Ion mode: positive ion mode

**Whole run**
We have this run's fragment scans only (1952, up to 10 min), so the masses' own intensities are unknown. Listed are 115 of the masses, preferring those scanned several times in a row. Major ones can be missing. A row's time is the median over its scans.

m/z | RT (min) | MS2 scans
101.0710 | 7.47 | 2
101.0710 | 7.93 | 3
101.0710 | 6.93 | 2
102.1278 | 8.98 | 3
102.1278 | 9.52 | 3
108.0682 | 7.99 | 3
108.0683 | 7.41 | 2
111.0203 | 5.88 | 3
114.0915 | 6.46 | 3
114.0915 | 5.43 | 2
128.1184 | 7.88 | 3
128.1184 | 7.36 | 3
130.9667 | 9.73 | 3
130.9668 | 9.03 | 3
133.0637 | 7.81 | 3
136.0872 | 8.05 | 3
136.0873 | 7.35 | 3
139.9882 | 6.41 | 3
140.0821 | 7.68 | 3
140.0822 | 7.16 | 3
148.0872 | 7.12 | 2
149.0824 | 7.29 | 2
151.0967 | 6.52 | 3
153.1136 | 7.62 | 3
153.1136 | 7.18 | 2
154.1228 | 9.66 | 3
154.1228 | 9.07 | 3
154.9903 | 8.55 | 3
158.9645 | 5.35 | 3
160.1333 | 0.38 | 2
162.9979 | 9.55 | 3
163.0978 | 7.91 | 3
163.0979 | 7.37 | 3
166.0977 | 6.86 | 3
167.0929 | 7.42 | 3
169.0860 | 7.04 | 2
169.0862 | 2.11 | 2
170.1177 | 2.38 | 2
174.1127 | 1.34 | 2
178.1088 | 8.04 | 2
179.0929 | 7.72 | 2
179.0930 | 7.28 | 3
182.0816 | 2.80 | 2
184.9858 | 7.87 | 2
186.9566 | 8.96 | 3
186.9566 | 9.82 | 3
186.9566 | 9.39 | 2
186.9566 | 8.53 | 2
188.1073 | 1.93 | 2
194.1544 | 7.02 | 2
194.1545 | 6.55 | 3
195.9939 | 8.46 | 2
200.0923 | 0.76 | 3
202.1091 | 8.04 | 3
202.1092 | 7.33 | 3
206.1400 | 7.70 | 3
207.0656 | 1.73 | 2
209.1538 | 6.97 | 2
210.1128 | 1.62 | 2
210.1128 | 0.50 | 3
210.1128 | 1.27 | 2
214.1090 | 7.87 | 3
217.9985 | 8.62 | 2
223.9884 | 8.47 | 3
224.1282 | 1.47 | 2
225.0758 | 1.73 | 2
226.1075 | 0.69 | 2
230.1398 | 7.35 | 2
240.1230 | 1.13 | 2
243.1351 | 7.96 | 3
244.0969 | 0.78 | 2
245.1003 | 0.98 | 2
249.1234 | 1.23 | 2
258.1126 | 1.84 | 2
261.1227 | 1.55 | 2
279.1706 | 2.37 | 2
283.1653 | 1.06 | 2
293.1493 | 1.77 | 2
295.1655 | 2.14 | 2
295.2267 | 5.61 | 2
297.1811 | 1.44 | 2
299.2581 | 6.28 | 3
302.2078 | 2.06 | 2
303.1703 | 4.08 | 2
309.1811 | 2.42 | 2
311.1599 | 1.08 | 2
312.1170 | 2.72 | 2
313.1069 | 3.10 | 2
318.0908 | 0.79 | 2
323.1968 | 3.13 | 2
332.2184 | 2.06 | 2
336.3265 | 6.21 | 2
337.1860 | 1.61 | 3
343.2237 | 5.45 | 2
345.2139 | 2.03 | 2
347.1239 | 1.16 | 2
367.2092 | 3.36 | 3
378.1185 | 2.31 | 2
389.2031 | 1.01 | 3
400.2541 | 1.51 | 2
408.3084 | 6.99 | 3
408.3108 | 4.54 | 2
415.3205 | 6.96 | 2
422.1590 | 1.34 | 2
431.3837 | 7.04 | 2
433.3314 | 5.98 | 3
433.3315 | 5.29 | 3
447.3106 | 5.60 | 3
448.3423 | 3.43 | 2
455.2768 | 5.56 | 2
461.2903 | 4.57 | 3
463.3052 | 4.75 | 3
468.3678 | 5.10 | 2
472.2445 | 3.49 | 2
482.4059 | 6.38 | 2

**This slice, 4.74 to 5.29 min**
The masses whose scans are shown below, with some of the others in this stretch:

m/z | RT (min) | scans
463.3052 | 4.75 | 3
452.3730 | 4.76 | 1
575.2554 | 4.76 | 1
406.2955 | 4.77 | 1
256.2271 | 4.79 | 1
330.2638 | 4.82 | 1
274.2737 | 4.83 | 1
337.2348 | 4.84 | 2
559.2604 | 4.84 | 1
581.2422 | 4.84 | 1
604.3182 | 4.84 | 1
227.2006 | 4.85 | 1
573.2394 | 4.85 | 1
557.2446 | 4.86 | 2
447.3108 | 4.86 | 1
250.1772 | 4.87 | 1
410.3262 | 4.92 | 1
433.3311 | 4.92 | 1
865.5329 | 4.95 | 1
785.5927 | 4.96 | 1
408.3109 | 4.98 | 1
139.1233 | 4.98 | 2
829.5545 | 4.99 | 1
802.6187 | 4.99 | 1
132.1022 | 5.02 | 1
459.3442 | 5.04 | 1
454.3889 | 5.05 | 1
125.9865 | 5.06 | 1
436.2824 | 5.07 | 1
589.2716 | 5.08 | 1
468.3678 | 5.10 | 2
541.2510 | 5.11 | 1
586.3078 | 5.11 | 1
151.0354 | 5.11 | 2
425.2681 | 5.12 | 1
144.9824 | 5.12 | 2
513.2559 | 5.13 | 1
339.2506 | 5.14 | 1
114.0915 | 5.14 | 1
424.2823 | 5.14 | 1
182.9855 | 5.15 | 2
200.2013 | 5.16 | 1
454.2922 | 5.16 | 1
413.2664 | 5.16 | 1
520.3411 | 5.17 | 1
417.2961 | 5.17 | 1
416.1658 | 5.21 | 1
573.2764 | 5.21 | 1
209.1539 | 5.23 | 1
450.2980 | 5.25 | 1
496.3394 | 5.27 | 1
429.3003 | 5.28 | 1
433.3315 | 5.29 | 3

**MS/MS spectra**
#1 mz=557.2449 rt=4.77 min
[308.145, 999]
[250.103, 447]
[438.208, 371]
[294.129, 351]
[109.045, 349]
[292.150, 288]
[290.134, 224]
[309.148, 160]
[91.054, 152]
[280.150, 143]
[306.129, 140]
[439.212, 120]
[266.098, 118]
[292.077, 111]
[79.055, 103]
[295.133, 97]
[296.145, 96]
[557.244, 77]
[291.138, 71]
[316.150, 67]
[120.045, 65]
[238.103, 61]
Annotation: C33H34FN2O5+; most likely C33H33FN2O5 as [M+H]+. No structure assigned. (p = 0.94).
Peaks:
  m/z 91.054 C7H7+
  m/z 109.045 C7H6F+
  m/z 120.045 C7H6NO+
  m/z 238.103 C16H13FN+
  m/z 250.103 C17H13FN+
  m/z 280.150 C19H19FN+
  m/z 290.134 C20H17FN+
  m/z 292.150 C20H19FN+
  m/z 296.145 C19H19FNO+
  m/z 316.150 C22H19FN+
  m/z 557.244 C33H34FN2O5+ (precursor)
Candidates for C33H33FN2O5 [M+H]+, with the chance of each:
  0.17 CC(C)c1c(OC(=O)Nc2ccccc2)c(-c2ccccc2)c(-c2ccc(F)cc2)n1CCC1CC(O)CC(=O)O1
  0.07 CC(C)c1c(C(=O)Nc2ccccc2)c(-c2ccccc2)c(-c2ccc(F)cc2)n1CCC(O)CC(=O)CC(=O)O
  0.76 other

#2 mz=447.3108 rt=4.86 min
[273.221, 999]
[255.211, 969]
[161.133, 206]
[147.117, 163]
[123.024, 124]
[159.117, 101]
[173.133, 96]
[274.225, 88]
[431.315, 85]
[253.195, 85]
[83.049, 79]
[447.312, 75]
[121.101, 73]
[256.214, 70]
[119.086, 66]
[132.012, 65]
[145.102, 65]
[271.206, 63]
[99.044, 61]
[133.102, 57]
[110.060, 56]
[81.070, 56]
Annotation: C27H43O5+; most likely C27H42O5 as [M+H]+. No structure assigned. (p = 0.89).
Peaks:
  m/z 81.070 C6H9+
  m/z 83.049 C5H7O+
  m/z 99.044 C5H7O2+
  m/z 119.086 C9H11+
  m/z 121.101 C9H13+
  m/z 133.102 C10H13+
  m/z 145.102 C11H13+
  m/z 147.117 C11H15+
  m/z 159.117 C12H15+
  m/z 161.133 C12H17+
  m/z 173.133 C13H17+
  m/z 253.195 C19H25+
  m/z 255.211 C19H27+
  m/z 271.206 C19H27O+
  m/z 273.221 C19H29O+
  m/z 447.312 C27H43O5+ (precursor)
Candidates for C27H42O5 [M+H]+, with the chance of each:
  0.21 CC1COC2(OC3CC4C5CCC6CC(O)CCC6(C)C5CCC4(C)C3C2C)C(O)C1=O
  0.09 CC1C2C(CC3C4CCC5CC(O)CCC5(C)C4CCC32C)OC12CCC(C(=O)O)CO2 (in silico)
  0.70 other

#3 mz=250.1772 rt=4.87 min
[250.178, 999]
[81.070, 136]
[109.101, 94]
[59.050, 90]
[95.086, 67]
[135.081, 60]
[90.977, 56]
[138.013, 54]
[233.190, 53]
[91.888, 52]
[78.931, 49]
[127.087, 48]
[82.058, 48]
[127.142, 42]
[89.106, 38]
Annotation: Ion formula probably C13H25NNaO2+. Another ion of the same compound would help confirm this. (p = 0.87).
Peaks:
  m/z 59.050 C3H7O+
  m/z 81.070 C6H9+
  m/z 95.086 C7H11+
  m/z 109.101 C8H13+
  m/z 135.081 C9H11O+
  m/z 250.178 C13H25NNaO2+ (precursor)

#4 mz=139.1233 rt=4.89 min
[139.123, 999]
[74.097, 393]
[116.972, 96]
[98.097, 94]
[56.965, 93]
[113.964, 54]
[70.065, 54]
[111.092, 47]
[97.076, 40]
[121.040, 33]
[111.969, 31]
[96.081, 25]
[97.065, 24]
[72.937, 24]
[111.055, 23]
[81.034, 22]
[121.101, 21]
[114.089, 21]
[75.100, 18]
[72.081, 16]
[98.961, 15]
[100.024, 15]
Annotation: Ion formula probably C8H15N2+. This scan alone may not settle the call. (p = 0.72).
Peaks:
  m/z 70.065 C4H8N+ loss of C4H7N
  m/z 72.081 C4H10N+ loss of C4H5N
  m/z 74.097 C4H12N+ loss of C4H3N
  m/z 96.081 C6H10N+ loss of C2H5N
  m/z 97.076 C5H9N2+ loss of C3H6
  m/z 98.097 C6H12N+ loss of C2H3N
  m/z 111.092 C6H11N2+ loss of C2H4
  m/z 139.123 C8H15N2+ (precursor)

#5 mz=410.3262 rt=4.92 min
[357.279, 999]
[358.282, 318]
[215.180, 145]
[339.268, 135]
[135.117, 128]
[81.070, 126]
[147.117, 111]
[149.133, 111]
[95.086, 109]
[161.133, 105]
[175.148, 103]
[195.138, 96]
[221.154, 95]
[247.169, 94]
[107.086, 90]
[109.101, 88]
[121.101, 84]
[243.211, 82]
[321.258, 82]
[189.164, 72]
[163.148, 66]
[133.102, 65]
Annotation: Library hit: Deoxycholic acid; C24H40O4; [M+NH4]+; CC(CCC(=O)O)C1CCC2C3CCC4CC(O)CCC4(C)C3CC(O)C12C. Could also be ChenoDeoxyCholic acid (CC(CCC(=O)O)C1CCC2C3C(O)CC4CC(O)CCC4(C)C3CCC12C). Belongs to Lipids and lipid-like molecules > Steroids and steroid derivatives.
Peaks:
  m/z 81.070 C6H9+
  m/z 95.086 C7H11+
  m/z 107.086 C8H11+
  m/z 109.101 C8H13+
  m/z 121.101 C9H13+
  m/z 133.102 C10H13+
  m/z 135.117 C10H15+
  m/z 147.117 C11H15+
  m/z 149.133 C11H17+
  m/z 161.133 C12H17+
  m/z 163.148 C12H19+
  m/z 175.148 C13H19+
  m/z 189.164 C14H21+
  m/z 195.138 C12H19O2+
  m/z 215.180 C16H23+
  m/z 221.154 C14H21O2+
  m/z 321.258 C24H33+
  m/z 339.268 C24H35O+
  m/z 357.279 C24H37O2+ loss of 2 H2O + NH3

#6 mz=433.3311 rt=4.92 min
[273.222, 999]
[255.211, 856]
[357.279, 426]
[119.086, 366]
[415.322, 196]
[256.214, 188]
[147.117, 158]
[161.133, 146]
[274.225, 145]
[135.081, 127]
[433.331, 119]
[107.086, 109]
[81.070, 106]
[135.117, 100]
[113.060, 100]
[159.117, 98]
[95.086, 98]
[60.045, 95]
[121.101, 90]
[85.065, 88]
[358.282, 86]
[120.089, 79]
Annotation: Composition C27H45O4+; not identified further. (p = 0.99).
Peaks:
  m/z 81.070 C6H9+
  m/z 85.065 C5H9O+
  m/z 95.086 C7H11+
  m/z 107.086 C8H11+
  m/z 113.060 C6H9O2+
  m/z 119.086 C9H11+
  m/z 121.101 C9H13+
  m/z 135.081 C9H11O+
  m/z 135.117 C10H15+
  m/z 147.117 C11H15+
  m/z 159.117 C12H15+
  m/z 161.133 C12H17+
  m/z 255.211 C19H27+
  m/z 273.222 C19H29O+
  m/z 357.279 C24H37O2+ loss of C3H8O2
  m/z 415.322 C27H43O3+ loss of H2O
  m/z 433.331 C27H45O4+ (precursor)

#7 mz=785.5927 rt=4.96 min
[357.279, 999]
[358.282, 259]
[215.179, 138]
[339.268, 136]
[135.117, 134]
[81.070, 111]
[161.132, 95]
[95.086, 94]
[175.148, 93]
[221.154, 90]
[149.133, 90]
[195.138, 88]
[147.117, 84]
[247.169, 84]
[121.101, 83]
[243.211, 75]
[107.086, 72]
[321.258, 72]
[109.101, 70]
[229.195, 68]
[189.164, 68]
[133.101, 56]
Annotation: Appears at about the same time as scan 5, and together they fit one molecule, C24H40O4, as [M+NH4]+ there and [2M+H]+ here. That would make the ion C48H81O8+.
Peaks:
  m/z 81.070 C6H9+
  m/z 95.086 C7H11+
  m/z 107.086 C8H11+
  m/z 109.101 C8H13+
  m/z 121.101 C9H13+
  m/z 133.101 C10H13+
  m/z 135.117 C10H15+
  m/z 147.117 C11H15+
  m/z 149.133 C11H17+
  m/z 161.132 C12H17+
  m/z 175.148 C13H19+
  m/z 189.164 C14H21+
  m/z 195.138 C12H19O2+
  m/z 215.179 C16H23+
  m/z 221.154 C14H21O2+
  m/z 229.195 C17H25+
  m/z 243.211 C18H27+
  m/z 247.169 C16H23O2+
  m/z 321.258 C24H33+
  m/z 339.268 C24H35O+
  m/z 357.279 C24H37O2+
Candidates for C24H40O4 [2M+H]+, with the chance of each:
  0.20 Deoxycholic acid, CC(CCC(=O)O)C1CCC2C3CCC4CC(O)CCC4(C)C3CC(O)C12C
  0.14 ChenoDeoxyCholic acid, CC(CCC(=O)O)C1CCC2C3C(O)CC4CC(O)CCC4(C)C3CCC12C
  0.08 Hyodeoxycholic acid, CC(CCC(=O)O)C1CCC2C3CC(O)C4CC(O)CCC4(C)C3CCC12C
  0.07 CC(CCC(=O)O)C1CCC2C3CCC4CC(O)CCC4(C)C3C(O)CC12C
  0.06 1beta,3alpha-Dihydroxy-5beta-cholan-24-oic Acid, CC(CCC(=O)O)C1CCC2C3CCC4CC(O)CC(O)C4(C)C3CCC12C
  0.45 other

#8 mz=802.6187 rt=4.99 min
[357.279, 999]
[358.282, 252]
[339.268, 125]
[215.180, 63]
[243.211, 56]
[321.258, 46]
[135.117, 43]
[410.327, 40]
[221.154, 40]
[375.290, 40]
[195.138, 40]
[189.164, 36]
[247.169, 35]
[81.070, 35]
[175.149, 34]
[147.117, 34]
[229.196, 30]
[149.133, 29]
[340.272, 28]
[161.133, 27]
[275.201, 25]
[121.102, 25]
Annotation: Appears at about the same time as scan 5, and the two masses fit one molecule, C24H40O4, as [M+NH4]+ there and [2M+NH4]+ here. That would make the ion C48H84NO8+.
Peaks:
  m/z 135.117 C10H15+
  m/z 215.180 C16H23+
  m/z 221.154 C14H21O2+
  m/z 243.211 C18H27+
  m/z 321.258 C24H33+
  m/z 339.268 C24H35O+
  m/z 357.279 C24H37O2+
  m/z 375.290 C24H39O3+
  m/z 410.327 C24H44NO4+

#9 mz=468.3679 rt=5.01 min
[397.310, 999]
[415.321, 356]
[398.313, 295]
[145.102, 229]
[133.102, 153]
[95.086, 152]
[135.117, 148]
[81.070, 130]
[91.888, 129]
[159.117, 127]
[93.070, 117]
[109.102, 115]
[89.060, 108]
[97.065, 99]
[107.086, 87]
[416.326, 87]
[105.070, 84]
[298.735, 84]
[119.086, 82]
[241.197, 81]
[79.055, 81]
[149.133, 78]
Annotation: [M+NH4]+ of C27H46O5, probably trihydroxycholestanoic acid, CC(CCCC(C)C1CCC2C3C(O)CC4CC(O)CCC4(C)C3CC(O)C12C)C(=O)O. (p = 0.72).
Peaks:
  m/z 79.055 C6H7+
  m/z 81.070 C6H9+
  m/z 93.070 C7H9+
  m/z 95.086 C7H11+
  m/z 97.065 C6H9O+
  m/z 105.070 C8H9+
  m/z 107.086 C8H11+
  m/z 109.102 C8H13+
  m/z 119.086 C9H11+
  m/z 133.102 C10H13+
  m/z 135.117 C10H15+
  m/z 145.102 C11H13+
  m/z 149.133 C11H17+
  m/z 159.117 C12H15+
  m/z 397.310 C27H41O2+
  m/z 415.321 C27H43O3+ loss of 2 H2O + NH3
Candidates for C27H46O5 [M+NH4]+, with the chance of each:
  0.72 trihydroxycholestanoic acid, CC(CCCC(C)C1CCC2C3C(O)CC4CC(O)CCC4(C)C3CC(O)C12C)C(=O)O
  0.03 CC(CCCC(C)C1CC(O)C2C3C(O)CC4CC(O)CCC4(C)C3CCC12C)C(=O)O
  0.25 other

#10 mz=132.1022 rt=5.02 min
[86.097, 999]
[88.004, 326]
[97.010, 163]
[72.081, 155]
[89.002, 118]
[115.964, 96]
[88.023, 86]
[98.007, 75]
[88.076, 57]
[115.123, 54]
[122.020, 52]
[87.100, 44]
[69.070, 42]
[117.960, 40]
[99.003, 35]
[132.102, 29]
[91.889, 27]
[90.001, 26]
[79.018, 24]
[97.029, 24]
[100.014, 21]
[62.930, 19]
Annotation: C6H14NO2+; most likely C6H13NO2 as [M+H]+. No structure assigned. (p = 0.96). Class: Carboxylic acids and derivatives.
Peaks:
  m/z 69.070 C5H9+ loss of CH5NO2
  m/z 72.081 C4H10N+ loss of C2H4O2
  m/z 86.097 C5H12N+ loss of CH2O2
  m/z 88.076 C4H10NO+ loss of C2H4O
  m/z 132.102 C6H14NO2+ (precursor)
Candidates for C6H13NO2 [M+H]+, with the chance of each:
  0.13 Leucine, CC(C)CC(N)C(=O)O
  0.06 Isoleucine, CCC(C)C(N)C(=O)O
  0.04 Norleucine, CCCCC(N)C(=O)O
  0.77 other

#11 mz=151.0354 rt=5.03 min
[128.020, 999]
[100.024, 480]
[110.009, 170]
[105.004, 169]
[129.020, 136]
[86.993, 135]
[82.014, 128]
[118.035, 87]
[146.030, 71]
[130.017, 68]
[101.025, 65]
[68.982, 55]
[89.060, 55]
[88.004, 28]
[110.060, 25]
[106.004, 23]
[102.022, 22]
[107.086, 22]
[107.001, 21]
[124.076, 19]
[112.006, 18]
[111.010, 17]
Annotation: Likely magnesium adduct ion: MgC5H7N2O2+. (p = 0.79)

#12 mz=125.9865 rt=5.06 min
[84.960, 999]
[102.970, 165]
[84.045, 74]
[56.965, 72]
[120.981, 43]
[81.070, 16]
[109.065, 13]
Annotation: Likely calcium adduct ion: CaC3H4NO2+. (p = 0.65)

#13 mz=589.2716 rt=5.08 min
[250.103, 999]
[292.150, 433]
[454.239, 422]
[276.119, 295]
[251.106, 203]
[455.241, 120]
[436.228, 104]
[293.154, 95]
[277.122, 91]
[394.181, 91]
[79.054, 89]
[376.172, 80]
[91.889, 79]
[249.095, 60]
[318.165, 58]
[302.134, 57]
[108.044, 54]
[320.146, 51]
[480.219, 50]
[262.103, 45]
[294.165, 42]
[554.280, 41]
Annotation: C34H38FN2O6+; most likely C34H37FN2O6 as [M+H]+. No structure assigned. (p = 0.98). Class: Pyrroles.
Peaks:
  m/z 79.054 C6H7+
  m/z 108.044 C6H6NO+
  m/z 250.103 C17H13FN+
  m/z 262.103 C18H13FN+
  m/z 276.119 C19H15FN+
  m/z 292.150 C20H19FN+
  m/z 294.165 C20H21FN+
  m/z 302.134 C21H17FN+
  m/z 318.165 C22H21FN+
  m/z 320.146 C21H19FNO+
  m/z 376.172 C24H23FNO2+
Candidates for C34H37FN2O6 [M+H]+, with the chance of each:
  0.06 COC(=O)CC(O)CC(O)CCn1c(-c2ccc(F)cc2)c(-c2ccccc2)c(C(=O)Nc2ccc(O)cc2)c1C(C)C (in silico)
  0.06 COC(=O)CC(O)CC(O)CCn1c(-c2ccc(F)cc2)c(-c2ccccc2)c(C(=O)Nc2ccccc2O)c1C(C)C (in silico)
  0.88 other

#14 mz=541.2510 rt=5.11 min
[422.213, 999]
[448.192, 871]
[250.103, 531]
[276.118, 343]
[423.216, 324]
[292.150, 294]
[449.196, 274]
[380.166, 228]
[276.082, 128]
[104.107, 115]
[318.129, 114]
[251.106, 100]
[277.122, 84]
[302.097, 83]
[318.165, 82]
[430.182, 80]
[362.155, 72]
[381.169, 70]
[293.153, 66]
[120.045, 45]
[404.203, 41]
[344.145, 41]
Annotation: Composition C33H34FN2O4+; not identified further. (p = 1.00). Class: Pyrroles.
Peaks:
  m/z 104.107 C5H14NO+
  m/z 250.103 C17H13FN+
  m/z 276.082 C18H11FNO+
  m/z 276.118 C19H15FN+
  m/z 292.150 C20H19FN+
  m/z 318.165 C22H21FN+
  m/z 404.203 C26H27FNO2+

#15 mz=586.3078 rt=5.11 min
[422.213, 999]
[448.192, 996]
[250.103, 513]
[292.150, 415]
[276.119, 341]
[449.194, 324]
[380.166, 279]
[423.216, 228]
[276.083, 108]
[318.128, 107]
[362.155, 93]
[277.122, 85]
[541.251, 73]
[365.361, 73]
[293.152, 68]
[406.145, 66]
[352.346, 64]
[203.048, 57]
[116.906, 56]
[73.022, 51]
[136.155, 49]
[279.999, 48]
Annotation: C35H41FN3O4+; most likely C35H40FN3O4 as [M+H]+. No structure assigned. (p = 0.83). Class: Pyrroles.
Peaks:
  m/z 250.103 C17H13FN+
  m/z 276.083 C18H11FNO+
  m/z 276.119 C19H15FN+
  m/z 292.150 C20H19FN+
  m/z 406.145 C24H21FNO4+
  m/z 448.192 C27H27FNO4+
  m/z 541.251 C33H34FN2O4+ loss of C2H7N

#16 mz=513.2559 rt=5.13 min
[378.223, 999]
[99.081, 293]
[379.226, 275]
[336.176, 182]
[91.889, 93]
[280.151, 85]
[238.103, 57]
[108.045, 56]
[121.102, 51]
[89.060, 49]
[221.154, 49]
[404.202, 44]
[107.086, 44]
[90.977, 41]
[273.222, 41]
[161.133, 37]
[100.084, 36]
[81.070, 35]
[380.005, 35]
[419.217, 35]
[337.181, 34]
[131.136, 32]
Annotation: Fragments with one fitting formula: 121.102 C9H13+, 108.045 C6H6NO+, 99.081 C6H11O+. Ranked ion formulas (unconfirmed): C23H37N4O9+, score 0.11. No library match.

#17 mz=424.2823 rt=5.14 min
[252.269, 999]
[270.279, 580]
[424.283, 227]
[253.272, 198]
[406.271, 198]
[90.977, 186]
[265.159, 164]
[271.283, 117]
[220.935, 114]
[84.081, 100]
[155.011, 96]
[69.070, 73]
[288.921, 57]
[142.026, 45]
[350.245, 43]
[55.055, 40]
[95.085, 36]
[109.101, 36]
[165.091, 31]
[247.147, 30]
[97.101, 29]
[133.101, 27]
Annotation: C20H43NO6P+; most likely C20H42NO6P as [M+H]+. No structure assigned. (p = 0.86). Class: Glycerophospholipids.
Peaks:
  m/z 55.055 C4H7+
  m/z 69.070 C5H9+
  m/z 84.081 C5H10N+
  m/z 142.026 C2H9NO4P+
  m/z 155.011 C3H8O5P+
  m/z 252.269 C17H34N+
  m/z 270.279 C17H36NO+
  m/z 350.245 C17H37NO4P+ loss of C3H6O2
  m/z 406.271 C20H41NO5P+ loss of H2O
  m/z 424.283 C20H43NO6P+ (precursor)

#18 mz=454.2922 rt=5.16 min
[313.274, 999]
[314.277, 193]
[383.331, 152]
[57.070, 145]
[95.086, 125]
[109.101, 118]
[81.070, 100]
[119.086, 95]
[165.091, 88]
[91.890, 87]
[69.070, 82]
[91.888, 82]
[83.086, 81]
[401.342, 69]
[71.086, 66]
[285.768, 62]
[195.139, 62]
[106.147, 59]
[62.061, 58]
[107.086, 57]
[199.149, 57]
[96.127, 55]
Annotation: [M+H]+ of LPE 16:0, C21H44NO7P (rule-based lipid annotation).
Peaks:
  m/z 57.070 C4H9+
  m/z 62.061 C2H8NO+
  m/z 69.070 C5H9+
  m/z 71.086 C5H11+
  m/z 81.070 C6H9+
  m/z 83.086 C6H11+
  m/z 95.086 C7H11+
  m/z 107.086 C8H11+
  m/z 109.101 C8H13+
  m/z 119.086 C9H11+
  m/z 165.091 C10H13O2+
  m/z 195.139 C12H19O2+
  m/z 199.149 C15H19+
  m/z 313.274 C19H37O3+

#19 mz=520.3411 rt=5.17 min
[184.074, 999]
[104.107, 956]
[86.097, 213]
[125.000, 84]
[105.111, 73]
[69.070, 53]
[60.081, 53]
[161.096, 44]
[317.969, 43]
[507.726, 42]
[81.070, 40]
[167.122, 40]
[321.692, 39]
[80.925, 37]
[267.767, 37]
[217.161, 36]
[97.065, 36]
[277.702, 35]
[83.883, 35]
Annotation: lysophosphatidylcholine; LPC 18:2; C26H50NO7P; [M+H]+.
Peaks:
  m/z 60.081 C3H10N+
  m/z 69.070 C5H9+
  m/z 81.070 C6H9+
  m/z 86.097 C5H12N+
  m/z 104.107 C5H14NO+
  m/z 125.000 C2H6O4P+
  m/z 161.096 C11H13O+
  m/z 184.074 C5H15NO4P+

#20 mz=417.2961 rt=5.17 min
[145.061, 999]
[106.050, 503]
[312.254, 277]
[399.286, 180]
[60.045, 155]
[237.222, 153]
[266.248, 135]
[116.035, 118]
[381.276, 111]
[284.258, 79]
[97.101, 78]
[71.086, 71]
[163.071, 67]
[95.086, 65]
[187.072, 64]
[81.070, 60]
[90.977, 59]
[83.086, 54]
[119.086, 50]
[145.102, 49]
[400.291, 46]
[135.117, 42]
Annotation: C21H41N2O6+; most likely C21H40N2O6 as [M+H]+. No structure assigned. (p = 0.97). Class: Carboxylic acids and derivatives.
Peaks:
  m/z 60.045 C2H6NO+
  m/z 71.086 C5H11+
  m/z 81.070 C6H9+
  m/z 83.086 C6H11+
  m/z 95.086 C7H11+
  m/z 97.101 C7H13+
  m/z 106.050 C3H8NO3+
  m/z 116.035 C4H6NO3+
  m/z 119.086 C9H11+
  m/z 135.117 C10H15+
  m/z 145.061 C5H9N2O3+
  m/z 145.102 C11H13+
  m/z 163.071 C5H11N2O4+
  m/z 187.072 C7H11N2O4+
  m/z 237.222 C16H29O+
  m/z 266.248 C17H32NO+
  m/z 284.258 C17H34NO2+
  m/z 312.254 C18H34NO3+
  m/z 381.276 C21H37N2O4+ loss of 2 H2O
  m/z 399.286 C21H39N2O5+ loss of H2O
Candidates for C21H40N2O6 [M+H]+, with the chance of each:
  0.15 CCCCCCCCCCCCCC(O)CC(=O)NCC(=O)NC(CO)C(=O)O (in silico)
  0.06 CC(C)CCCCCCCCCCC(O)CC(=O)NCC(=O)NC(CO)C(=O)O (in silico)
  0.79 other

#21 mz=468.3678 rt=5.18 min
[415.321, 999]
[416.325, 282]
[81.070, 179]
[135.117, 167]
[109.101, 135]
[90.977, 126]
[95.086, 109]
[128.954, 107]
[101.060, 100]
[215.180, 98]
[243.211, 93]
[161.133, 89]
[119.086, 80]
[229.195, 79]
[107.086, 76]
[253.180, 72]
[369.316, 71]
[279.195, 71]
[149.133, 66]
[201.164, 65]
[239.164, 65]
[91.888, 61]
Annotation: C27H50NO5+; most likely C27H46O5 as [M+NH4]+. No structure assigned. (p = 0.92). Class: Steroids and steroid derivatives.
Peaks:
  m/z 81.070 C6H9+
  m/z 95.086 C7H11+
  m/z 101.060 C5H9O2+
  m/z 107.086 C8H11+
  m/z 109.101 C8H13+
  m/z 119.086 C9H11+
  m/z 135.117 C10H15+
  m/z 149.133 C11H17+
  m/z 161.133 C12H17+
  m/z 201.164 C15H21+
  m/z 215.180 C16H23+
  m/z 229.195 C17H25+
  m/z 239.164 C14H23O3+
  m/z 243.211 C18H27+
  m/z 253.180 C15H25O3+
  m/z 279.195 C17H27O3+
  m/z 369.316 C26H41O+
  m/z 415.321 C27H43O3+ loss of 2 H2O + NH3

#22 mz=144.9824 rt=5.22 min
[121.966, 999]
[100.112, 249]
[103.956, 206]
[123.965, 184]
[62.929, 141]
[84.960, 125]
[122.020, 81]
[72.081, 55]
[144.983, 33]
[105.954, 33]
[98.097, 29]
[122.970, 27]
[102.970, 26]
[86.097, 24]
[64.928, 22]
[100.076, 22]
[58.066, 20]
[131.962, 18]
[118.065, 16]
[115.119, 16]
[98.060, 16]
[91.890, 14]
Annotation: Reads as inorganic or metal-containing ion. (p = 0.80)

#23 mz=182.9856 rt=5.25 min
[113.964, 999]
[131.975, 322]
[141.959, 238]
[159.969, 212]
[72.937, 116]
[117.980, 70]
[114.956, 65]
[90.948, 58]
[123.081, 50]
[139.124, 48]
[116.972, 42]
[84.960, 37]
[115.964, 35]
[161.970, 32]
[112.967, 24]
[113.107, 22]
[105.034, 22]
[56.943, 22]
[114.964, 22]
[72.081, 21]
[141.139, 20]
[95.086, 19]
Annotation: Reads as inorganic or metal-containing ion. (p = 0.80)

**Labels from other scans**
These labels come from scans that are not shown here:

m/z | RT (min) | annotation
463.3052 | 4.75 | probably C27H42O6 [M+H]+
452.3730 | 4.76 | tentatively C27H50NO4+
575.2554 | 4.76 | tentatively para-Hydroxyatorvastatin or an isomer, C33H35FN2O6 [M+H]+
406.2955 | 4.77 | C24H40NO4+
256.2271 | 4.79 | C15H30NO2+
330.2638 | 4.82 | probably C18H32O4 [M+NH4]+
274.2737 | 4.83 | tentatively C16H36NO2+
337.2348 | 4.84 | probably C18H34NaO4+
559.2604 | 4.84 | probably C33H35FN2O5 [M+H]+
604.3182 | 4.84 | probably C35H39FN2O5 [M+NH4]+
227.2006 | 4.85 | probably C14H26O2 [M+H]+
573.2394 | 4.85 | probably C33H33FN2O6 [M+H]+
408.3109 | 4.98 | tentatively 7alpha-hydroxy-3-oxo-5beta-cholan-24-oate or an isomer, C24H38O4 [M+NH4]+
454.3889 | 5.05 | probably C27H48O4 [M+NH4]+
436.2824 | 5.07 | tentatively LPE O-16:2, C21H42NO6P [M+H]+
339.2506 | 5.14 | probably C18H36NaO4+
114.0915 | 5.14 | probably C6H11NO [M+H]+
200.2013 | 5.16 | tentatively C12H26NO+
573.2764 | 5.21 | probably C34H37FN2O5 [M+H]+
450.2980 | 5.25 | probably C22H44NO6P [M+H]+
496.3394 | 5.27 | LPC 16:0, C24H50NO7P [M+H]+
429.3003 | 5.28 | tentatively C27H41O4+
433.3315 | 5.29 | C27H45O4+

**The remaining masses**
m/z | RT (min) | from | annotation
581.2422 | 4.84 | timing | probably [M+Na]+ of the molecule that gives 559.2604 (C33H35FN2O5)
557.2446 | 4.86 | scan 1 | probably C33H33FN2O5 [M+H]+
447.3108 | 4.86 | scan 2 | probably C27H42O5 [M+H]+
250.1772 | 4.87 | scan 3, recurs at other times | tentatively C13H25NNaO2+ (perhaps background, or a peak's tail)
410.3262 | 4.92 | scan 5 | putatively Deoxycholic acid or an isomer, C24H40O4 [M+NH4]+
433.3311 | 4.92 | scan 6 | C27H45O4+
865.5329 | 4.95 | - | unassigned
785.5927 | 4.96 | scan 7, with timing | probably [2M+H]+ of the molecule that gives 410.3262 (putatively Deoxycholic acid or an isomer)
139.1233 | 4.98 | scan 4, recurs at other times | tentatively C8H15N2+ (perhaps background, or a peak's tail)
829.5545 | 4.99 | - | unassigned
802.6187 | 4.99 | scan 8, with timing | probably [2M+NH4]+ of the molecule that gives 410.3262 (putatively Deoxycholic acid or an isomer)
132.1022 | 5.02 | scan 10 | probably C6H13NO2 [M+H]+
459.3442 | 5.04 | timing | probably [M+Na]+ of the molecule that gives 454.3889 (C27H48O4)
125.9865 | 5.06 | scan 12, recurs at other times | probably a calcium adduct ion (perhaps background, or a peak's tail)
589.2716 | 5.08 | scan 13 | probably C34H37FN2O6 [M+H]+
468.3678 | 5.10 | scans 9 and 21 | likely trihydroxycholestanoic acid, C27H46O5 [M+NH4]+
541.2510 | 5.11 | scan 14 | C33H34FN2O4+
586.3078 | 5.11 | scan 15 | probably C35H40FN3O4 [M+H]+
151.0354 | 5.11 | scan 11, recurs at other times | probably a magnesium adduct ion (perhaps background, or a peak's tail)
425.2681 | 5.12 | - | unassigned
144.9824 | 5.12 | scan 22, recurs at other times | probably an inorganic or metal-containing ion (perhaps background, or a peak's tail)
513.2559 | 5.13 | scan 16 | unassigned
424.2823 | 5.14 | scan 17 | probably C20H42NO6P [M+H]+
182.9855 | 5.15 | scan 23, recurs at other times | probably an inorganic or metal-containing ion (perhaps background, or a peak's tail)
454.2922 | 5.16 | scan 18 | LPE 16:0, C21H44NO7P [M+H]+
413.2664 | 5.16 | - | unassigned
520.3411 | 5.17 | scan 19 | LPC 18:2, C26H50NO7P [M+H]+
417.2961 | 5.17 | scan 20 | probably C21H40N2O6 [M+H]+
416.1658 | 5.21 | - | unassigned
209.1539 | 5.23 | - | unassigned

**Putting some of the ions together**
- At 4.84 min, 2 masses probably come from one molecule, C33H35FN2O5: 559.2604 [M+H]+ and 581.2422 [M+Na]+.
- At 4.92 min, 3 masses probably come from one molecule, putatively Deoxycholic acid or an isomer (C24H40O4): 410.3262 [M+NH4]+, 785.5927 [2M+H]+ and 802.6187 [2M+NH4]+.
- At 5.05 min, 2 masses probably come from one molecule, C27H48O4: 454.3889 [M+NH4]+ and 459.3442 [M+Na]+.